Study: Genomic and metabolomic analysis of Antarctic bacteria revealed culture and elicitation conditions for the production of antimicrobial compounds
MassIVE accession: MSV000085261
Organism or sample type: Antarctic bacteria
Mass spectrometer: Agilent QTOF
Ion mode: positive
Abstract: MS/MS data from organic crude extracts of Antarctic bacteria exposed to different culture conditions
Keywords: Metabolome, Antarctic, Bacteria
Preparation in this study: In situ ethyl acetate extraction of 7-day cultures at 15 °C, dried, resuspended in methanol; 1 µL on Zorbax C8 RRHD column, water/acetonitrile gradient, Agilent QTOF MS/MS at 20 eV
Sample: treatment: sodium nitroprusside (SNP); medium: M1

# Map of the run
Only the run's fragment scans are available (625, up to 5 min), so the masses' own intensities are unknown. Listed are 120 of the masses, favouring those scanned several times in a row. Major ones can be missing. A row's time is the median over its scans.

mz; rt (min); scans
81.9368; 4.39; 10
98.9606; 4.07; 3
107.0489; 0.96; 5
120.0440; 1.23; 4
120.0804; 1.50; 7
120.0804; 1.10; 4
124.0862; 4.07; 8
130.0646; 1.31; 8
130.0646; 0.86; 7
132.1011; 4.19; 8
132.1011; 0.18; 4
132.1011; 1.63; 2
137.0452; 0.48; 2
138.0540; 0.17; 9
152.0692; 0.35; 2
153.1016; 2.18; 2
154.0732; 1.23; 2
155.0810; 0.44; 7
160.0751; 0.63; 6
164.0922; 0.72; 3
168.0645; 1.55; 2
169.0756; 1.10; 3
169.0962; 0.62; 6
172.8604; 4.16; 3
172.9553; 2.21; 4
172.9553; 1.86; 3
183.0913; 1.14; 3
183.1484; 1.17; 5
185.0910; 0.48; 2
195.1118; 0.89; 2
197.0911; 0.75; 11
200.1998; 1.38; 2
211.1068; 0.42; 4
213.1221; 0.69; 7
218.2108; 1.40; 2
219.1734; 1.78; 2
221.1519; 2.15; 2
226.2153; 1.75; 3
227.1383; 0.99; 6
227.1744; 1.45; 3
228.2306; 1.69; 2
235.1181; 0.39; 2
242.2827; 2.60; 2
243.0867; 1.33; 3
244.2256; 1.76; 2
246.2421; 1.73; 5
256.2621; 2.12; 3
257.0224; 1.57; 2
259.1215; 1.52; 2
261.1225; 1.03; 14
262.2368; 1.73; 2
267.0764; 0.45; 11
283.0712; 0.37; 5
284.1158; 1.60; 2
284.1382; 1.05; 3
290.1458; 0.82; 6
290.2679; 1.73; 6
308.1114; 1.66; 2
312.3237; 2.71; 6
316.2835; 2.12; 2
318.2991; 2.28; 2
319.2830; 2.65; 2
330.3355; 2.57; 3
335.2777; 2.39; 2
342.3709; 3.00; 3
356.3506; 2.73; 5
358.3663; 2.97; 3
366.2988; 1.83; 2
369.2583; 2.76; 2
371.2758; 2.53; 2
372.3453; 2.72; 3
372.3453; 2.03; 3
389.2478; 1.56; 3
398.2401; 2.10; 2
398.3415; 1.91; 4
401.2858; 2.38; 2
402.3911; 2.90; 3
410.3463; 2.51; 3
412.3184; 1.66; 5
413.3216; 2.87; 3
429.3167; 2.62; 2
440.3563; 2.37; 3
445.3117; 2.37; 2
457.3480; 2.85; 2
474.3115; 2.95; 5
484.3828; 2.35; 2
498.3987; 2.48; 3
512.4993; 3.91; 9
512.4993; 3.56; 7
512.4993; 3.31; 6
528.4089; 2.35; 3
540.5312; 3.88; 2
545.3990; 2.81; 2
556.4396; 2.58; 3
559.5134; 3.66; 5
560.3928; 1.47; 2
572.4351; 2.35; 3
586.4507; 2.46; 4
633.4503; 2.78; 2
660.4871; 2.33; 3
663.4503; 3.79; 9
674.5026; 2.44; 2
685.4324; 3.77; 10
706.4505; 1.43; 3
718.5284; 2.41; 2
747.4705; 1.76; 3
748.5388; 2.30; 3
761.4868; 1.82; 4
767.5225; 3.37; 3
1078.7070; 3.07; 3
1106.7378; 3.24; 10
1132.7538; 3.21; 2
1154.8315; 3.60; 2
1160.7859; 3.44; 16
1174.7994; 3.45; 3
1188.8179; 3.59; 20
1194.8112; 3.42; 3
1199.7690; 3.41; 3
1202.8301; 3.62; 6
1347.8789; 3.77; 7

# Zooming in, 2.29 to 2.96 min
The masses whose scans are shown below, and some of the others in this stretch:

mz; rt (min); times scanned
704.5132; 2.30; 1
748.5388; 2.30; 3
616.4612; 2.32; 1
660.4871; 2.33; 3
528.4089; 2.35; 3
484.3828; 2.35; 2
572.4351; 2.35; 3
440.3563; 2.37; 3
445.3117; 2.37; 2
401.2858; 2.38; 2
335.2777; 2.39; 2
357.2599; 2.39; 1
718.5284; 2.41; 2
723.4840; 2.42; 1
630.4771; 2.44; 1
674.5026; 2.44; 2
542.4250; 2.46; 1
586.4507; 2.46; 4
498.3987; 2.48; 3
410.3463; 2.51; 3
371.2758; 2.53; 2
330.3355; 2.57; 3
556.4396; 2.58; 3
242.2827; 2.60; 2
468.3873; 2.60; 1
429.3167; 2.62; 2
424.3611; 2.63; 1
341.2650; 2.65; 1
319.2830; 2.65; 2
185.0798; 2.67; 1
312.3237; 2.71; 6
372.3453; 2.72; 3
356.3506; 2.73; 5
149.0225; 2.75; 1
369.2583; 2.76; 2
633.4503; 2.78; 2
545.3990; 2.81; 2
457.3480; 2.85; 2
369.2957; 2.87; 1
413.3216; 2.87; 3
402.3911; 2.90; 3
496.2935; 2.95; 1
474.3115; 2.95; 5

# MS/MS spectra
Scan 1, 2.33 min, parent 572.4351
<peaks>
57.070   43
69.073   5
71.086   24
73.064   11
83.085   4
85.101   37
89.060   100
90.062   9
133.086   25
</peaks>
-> Tentatively CCCCCCCCCCOCCOCCOCCOCCOCCOCCOCCOCCOCCO or a related isomer (C28H58O10, [M+NH4]+). Class: Organooxygen compounds.
Peaks: 57.070: C4H9+ | 71.086: C5H11+ | 73.064: C4H9O+ | 83.085: C6H11+ | 85.101: C6H13+ | 89.060: C4H9O2+ | 133.086: C6H13O3+

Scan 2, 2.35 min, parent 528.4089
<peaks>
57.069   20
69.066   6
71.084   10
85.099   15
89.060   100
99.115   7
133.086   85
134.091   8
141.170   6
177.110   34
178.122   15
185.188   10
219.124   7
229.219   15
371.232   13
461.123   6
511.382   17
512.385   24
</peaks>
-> Tentatively CCCCCCCCCCOCCOCCOCCOCCOCCOCCOCCOCCO or a related isomer (C26H54O9, [M+NH4]+). Class: Organooxygen compounds.
Peaks: 57.069: C4H9+ | 71.084: C5H11+ | 89.060: C4H9O2+ | 99.115: C7H15+ | 133.086: C6H13O3+ | 177.110: C8H17O4+ | 178.122: C11H16NO+ | 185.188: C12H25O+ | 511.382: C26H55O9+ loss of NH3

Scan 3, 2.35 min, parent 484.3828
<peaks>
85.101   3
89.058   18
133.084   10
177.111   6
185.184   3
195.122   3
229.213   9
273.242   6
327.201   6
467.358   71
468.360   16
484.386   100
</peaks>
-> Tentatively CCCCCCCCCCOCCOCCOCCOCCOCCOCCOCCO or a related isomer (C24H50O8, [M+NH4]+). Class: Organooxygen compounds.
Peaks: 85.101: C6H13+ | 89.058: C4H9O2+ | 133.084: C6H13O3+ | 177.111: C8H17O4+ | 195.122: C8H19O5+ | 229.213: C14H29O2+ | 327.201: C14H31O8+ loss of C10H23N | 467.358: C24H51O8+ loss of NH3 | 484.386: precursor

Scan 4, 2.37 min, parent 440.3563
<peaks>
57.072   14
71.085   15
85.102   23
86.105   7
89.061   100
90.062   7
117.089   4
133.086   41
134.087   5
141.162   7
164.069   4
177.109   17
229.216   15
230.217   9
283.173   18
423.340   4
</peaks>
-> Tentatively CCCCCCCCCCOCCOCCOCCOCCOCCOCCO or a related isomer (C22H46O7, [M+NH4]+). Class: Organooxygen compounds.
Peaks: 71.085: C5H11+ | 85.102: C6H13+ | 89.061: C4H9O2+ | 117.089: C6H13O2+ | 133.086: C6H13O3+ | 141.162: C10H21+ | 229.216: C14H29O2+ | 283.173: C12H27O7+ loss of C10H23N

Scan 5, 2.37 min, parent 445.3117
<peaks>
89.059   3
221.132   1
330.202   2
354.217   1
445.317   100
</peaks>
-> Comes out with scan 4, and the two masses fit one molecule, C22H46O7, as [M+NH4]+ there and [M+Na]+ here. So this ion is probably C22H46NaO7+.
Peaks: 89.059: C4H9O2+ | 445.317: precursor

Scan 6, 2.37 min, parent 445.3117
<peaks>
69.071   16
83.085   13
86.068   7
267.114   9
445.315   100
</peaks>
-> Comes out with scan 4, and together they fit one molecule, C22H46O7, as [M+NH4]+ there and [M+Na]+ here. So this ion is probably C22H46NaO7+.
Peaks: 69.071: C5H9+ | 83.085: C6H11+ | 445.315: precursor

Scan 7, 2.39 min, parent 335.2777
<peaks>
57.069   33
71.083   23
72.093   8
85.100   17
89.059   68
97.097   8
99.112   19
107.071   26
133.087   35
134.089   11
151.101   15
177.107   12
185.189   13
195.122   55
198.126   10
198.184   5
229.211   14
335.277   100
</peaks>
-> Tentatively 2-[2-[2-(2-decoxyethoxy)ethoxy]ethoxy]ethanol, CCCCCCCCCCOCCOCCOCCOCCO or a related isomer (C18H38O5, [M+H]+). Class: Organooxygen compounds.
Peaks: 57.069: C4H9+ | 85.100: C6H13+ | 107.071: C4H11O3+ | 185.189: C12H25O+ loss of C6H14O4 | 195.122: C8H19O5+ loss of C10H20 | 335.277: precursor

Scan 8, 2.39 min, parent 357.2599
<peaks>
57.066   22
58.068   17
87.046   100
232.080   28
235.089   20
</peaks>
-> Appears at about the same time as scan 7, and together they fit one molecule, C18H38O5, as [M+H]+ there and [M+Na]+ here. From this scan alone: Tentative composition C20H37O5+. This scan alone may not settle the call. Much of the strong signal is not assigned to this ion.

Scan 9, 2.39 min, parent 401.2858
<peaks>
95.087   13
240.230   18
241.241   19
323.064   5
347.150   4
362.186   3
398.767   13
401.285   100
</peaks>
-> Ion formula C20H42NaO6+; adduct and structure open. This ion alone may not settle the call.

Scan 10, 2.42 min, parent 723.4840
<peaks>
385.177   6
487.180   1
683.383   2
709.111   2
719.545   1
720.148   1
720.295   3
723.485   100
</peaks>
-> Ion formula C35H72NaO13+; adduct and structure open. This ion alone may not settle the call.

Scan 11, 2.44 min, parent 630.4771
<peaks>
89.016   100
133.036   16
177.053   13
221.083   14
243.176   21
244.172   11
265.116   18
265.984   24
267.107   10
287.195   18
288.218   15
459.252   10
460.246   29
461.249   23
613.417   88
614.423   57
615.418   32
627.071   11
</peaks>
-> Tentative composition C31H68NO11+. This scan alone may not settle the call.

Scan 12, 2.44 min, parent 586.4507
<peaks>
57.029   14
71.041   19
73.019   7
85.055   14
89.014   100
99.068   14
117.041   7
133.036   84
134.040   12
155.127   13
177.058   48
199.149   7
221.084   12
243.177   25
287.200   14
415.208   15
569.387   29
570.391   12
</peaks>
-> Ion formula C29H64NO10+; adduct and structure open. This scan alone may not settle the call.

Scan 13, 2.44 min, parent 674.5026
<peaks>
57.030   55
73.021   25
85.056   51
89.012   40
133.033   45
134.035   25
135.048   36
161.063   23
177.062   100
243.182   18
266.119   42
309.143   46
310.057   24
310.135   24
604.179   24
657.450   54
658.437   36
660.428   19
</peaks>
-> Tentative composition C33H72NO12+. This scan alone may not settle the call.

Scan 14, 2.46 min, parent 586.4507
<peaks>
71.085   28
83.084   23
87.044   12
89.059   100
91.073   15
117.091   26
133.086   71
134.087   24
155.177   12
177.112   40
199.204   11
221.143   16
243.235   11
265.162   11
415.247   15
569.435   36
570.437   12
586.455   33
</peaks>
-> Level 3: related to the [M+NH4]+ ion of Polidocanol, CCCCCCCCCCCCOCCOCCOCCOCCOCCOCCOCCOCCOCCO, with -CH2 (-14.0157 Da). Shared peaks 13, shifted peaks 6. Likely C29H60O10, observed as [M+NH4]+. The formula is firmer than the structure.
Peaks: 71.085: C5H11+ | 83.084: C6H11+ | 87.044: C4H7O2+ | 89.059: C4H9O2+ | 117.091: C6H13O2+ | 133.086: C6H13O3+ | 155.177: C11H23+ | 177.112: C8H17O4+ | 199.204: C13H27O+ | 265.162: C12H25O6+ | 586.455: precursor

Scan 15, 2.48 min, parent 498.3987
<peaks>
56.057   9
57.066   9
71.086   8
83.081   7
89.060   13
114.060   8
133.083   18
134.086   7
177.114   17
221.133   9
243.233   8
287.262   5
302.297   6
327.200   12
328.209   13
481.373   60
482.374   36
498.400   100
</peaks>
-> Ion formula C25H56NO8+; adduct and structure open.
Peaks: 71.086: C5H11+ | 89.060: C4H9O2+ | 243.233: C15H31O2+ | 327.200: C14H31O8+ loss of C11H25N | 481.373: C25H53O8+ loss of NH3 | 498.400: precursor

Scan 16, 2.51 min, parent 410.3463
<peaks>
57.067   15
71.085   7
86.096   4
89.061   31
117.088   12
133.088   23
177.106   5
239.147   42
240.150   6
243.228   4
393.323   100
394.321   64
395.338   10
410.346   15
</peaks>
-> Ion formula C21H48NO6+; adduct and structure open. Class: Organooxygen compounds.
Peaks: 71.085: C5H11+ | 239.147: C10H23O6+ loss of C11H25N | 393.323: C21H45O6+ loss of NH3 | 410.346: precursor

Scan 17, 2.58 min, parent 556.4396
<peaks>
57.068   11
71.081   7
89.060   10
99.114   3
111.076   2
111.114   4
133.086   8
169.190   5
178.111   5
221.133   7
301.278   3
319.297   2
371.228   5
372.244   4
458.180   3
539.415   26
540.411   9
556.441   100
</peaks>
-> Ion formula C28H62NO9+; adduct and structure open. Class: Organooxygen compounds.
Peaks: 57.068: C4H9+ | 89.060: C4H9O2+ | 133.086: C6H13O3+ | 221.133: C17H17+ | 371.228: C16H35O9+ loss of C12H27N | 539.415: C28H59O9+ loss of NH3 | 540.411: C27H58NO9+ loss of CH4 | 556.441: precursor

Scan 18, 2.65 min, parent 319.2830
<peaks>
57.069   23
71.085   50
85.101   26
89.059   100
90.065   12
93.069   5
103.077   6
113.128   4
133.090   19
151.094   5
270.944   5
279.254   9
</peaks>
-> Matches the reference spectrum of Triethylene Glycol Monododecyl Ether. Formula C18H38O4, ion [M+H]+, structure CCCCCCCCCCCCOCCOCCOCCO. Chain isomers are possible.
Peaks: 57.069: C4H9+ | 71.085: C5H11+ | 85.101: C6H13+

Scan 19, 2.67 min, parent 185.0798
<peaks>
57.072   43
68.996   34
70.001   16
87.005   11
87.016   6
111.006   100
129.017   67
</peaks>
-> Ion formula C9H13O4+; adduct and structure open.
Peaks: 68.996: C3HO2+ loss of C6H12O2 | 111.006: C5H3O3+ loss of C4H10O | 129.017: C5H5O4+ loss of C4H8

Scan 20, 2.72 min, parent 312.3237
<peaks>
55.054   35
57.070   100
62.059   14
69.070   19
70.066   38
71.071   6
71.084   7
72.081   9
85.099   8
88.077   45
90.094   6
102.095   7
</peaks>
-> Ion formula C20H42NO+; adduct and structure open.
Peaks: 55.054: C4H7+ | 57.070: C4H9+ | 62.059: C2H8NO+ | 69.070: C5H9+ | 70.066: C4H8N+ | 71.084: C5H11+ | 72.081: C4H10N+ | 88.077: C4H10NO+

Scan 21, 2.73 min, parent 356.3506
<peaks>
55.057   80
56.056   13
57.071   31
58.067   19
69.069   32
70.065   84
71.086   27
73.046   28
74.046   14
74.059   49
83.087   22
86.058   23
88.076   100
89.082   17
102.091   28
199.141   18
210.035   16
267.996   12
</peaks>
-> Likely formula C22H45NO2 ([M+H]+, ion C22H46NO2+).
Ranked candidates for C22H45NO2 [M+H]+: 30% n-oleyldiethanolamine, CCCCCCCCC=CCCCCCCCCN(CCO)CCO | 3% 3-[hexadec-1-enyl(3-hydroxypropyl)amino]propan-1-ol, CCCCCCCCCCCCCCC=CN(CCCO)CCCO | 67% other
Peaks: 57.071: C4H9+ | 69.069: C5H9+ | 70.065: C4H8N+ | 71.086: C5H11+ | 74.059: C3H8NO+ | 83.087: C6H11+ | 86.058: C4H8NO+ | 88.076: C4H10NO+ | 102.091: C5H12NO+

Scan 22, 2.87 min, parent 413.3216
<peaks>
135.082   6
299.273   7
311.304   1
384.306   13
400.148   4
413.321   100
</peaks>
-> Ion formula C24H45O5+; adduct and structure open. This scan alone may not settle the call.

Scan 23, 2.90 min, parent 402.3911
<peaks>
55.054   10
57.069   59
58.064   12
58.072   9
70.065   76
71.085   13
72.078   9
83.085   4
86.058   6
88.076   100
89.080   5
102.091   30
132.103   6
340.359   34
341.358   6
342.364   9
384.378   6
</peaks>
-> Tentatively 2-[2-(2-hydroxyethoxy)ethyl-octadecylamino]ethanol, CCCCCCCCCCCCCCCCCCN(CCO)CCOCCO or a related isomer (C24H51NO3, [M+H]+). Class: Organonitrogen compounds.
Peaks: 55.054: C4H7+ | 57.069: C4H9+ | 58.064: C3H8N+ | 70.065: C4H8N+ | 71.085: C5H11+ | 83.085: C6H11+ | 88.076: C4H10NO+ | 102.091: C5H12NO+ | 132.103: C6H14NO2+ | 340.359: C22H46NO+ loss of C2H6O2

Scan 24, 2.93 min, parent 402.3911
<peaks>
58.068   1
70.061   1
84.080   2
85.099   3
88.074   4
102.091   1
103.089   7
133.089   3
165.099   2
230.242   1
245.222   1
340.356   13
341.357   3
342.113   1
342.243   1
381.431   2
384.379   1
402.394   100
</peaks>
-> Ion formula C24H52NO3+; adduct and structure open. This scan alone may not settle the call.

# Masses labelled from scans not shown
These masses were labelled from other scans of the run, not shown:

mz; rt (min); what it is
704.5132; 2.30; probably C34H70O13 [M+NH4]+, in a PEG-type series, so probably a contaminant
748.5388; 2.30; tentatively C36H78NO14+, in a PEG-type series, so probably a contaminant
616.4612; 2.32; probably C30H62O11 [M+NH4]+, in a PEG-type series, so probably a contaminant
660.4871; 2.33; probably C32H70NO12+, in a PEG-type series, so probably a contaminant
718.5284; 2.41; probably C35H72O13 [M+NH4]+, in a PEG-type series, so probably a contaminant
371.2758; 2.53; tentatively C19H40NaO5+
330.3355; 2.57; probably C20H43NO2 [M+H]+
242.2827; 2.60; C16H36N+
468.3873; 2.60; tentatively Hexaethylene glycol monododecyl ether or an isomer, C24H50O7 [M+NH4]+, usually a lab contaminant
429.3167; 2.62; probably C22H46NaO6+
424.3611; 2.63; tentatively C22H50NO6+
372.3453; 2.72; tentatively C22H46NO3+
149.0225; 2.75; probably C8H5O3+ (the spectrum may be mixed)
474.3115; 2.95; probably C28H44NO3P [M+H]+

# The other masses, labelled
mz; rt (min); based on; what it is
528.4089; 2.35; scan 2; tentatively CCCCCCCCCCOCCOCCOCCOCCOCCOCCOCCOCCO or an isomer, C26H54O9 [M+NH4]+, usually a lab contaminant
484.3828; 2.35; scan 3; tentatively CCCCCCCCCCOCCOCCOCCOCCOCCOCCOCCO or an isomer, C24H50O8 [M+NH4]+, usually a lab contaminant
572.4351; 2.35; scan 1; tentatively CCCCCCCCCCOCCOCCOCCOCCOCCOCCOCCOCCOCCO or an isomer, C28H58O10 [M+NH4]+, usually a lab contaminant
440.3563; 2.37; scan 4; tentatively CCCCCCCCCCOCCOCCOCCOCCOCCOCCO or an isomer, C22H46O7 [M+NH4]+, usually a lab contaminant
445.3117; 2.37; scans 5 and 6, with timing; probably [M+Na]+ of the molecule that gives 440.3563 (tentatively CCCCCCCCCCOCCOCCOCCOCCOCCOCCO or an isomer), usually a lab contaminant
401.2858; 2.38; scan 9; probably C20H42NaO6+
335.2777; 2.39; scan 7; tentatively 2-[2-[2-(2-decoxyethoxy)ethoxy]ethoxy]ethanol or an isomer, C18H38O5 [M+H]+, usually a lab contaminant
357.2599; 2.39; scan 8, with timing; tentatively C20H37O5+ (the spectrum may be mixed), though it may just be [M+Na]+ of the molecule that gives 335.2777 (C18H38O5), usually a lab contaminant
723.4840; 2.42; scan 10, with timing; probably [M+Na]+ of the molecule that gives 718.5284 (C35H72O13), in a PEG-type series, so probably a contaminant
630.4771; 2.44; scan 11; tentatively C31H68NO11+, in a PEG-type series, so probably a contaminant
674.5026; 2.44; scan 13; tentatively C33H72NO12+, in a PEG-type series, so probably a contaminant
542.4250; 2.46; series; probably an ethoxylated polymer, in a series with steps of C2H4O
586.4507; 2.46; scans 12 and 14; probably C29H60O10 [M+NH4]+, in a PEG-type series, so probably a contaminant
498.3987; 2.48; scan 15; C25H56NO8+, in a PEG-type series, so probably a contaminant
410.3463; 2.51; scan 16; C21H48NO6+
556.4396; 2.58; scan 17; C28H62NO9+
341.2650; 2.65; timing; probably [M+Na]+ of the molecule that gives 319.2830 (putatively Triethylene Glycol Monododecyl Ether or an isomer), usually a lab contaminant
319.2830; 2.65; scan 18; putatively Triethylene Glycol Monododecyl Ether or an isomer, C18H38O4 [M+H]+, usually a lab contaminant
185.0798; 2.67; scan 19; C9H13O4+
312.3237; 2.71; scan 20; C20H42NO+
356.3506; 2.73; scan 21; probably C22H45NO2 [M+H]+
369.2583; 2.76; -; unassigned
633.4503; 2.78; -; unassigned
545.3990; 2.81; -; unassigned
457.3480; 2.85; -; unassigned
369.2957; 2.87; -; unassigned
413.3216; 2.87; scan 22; probably C24H45O5+
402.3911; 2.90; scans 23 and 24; tentatively 2-[2-(2-hydroxyethoxy)ethyl-octadecylamino]ethanol or an isomer, C24H51NO3 [M+H]+, usually a lab contaminant
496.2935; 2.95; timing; probably [M+Na]+ of the molecule that gives 474.3115 (C28H44NO3P)

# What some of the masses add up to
- At 2.37 min, 2 masses probably come from one molecule, tentatively CCCCCCCCCCOCCOCCOCCOCCOCCOCCO or an isomer (C22H46O7), usually a lab contaminant: 440.3563 [M+NH4]+ and 445.3117 [M+Na]+.
- At 2.41 min, 2 masses probably come from one molecule, C35H72O13, in a PEG-type series, so probably a contaminant: 718.5284 [M+NH4]+ and 723.4840 [M+Na]+.
- At 2.65 min, 2 masses probably come from one molecule, putatively Triethylene Glycol Monododecyl Ether or an isomer (C18H38O4), usually a lab contaminant: 319.2830 [M+H]+ and 341.2650 [M+Na]+.
- At 2.95 min, 2 masses probably come from one molecule, C28H44NO3P: 474.3115 [M+H]+ and 496.2935 [M+Na]+.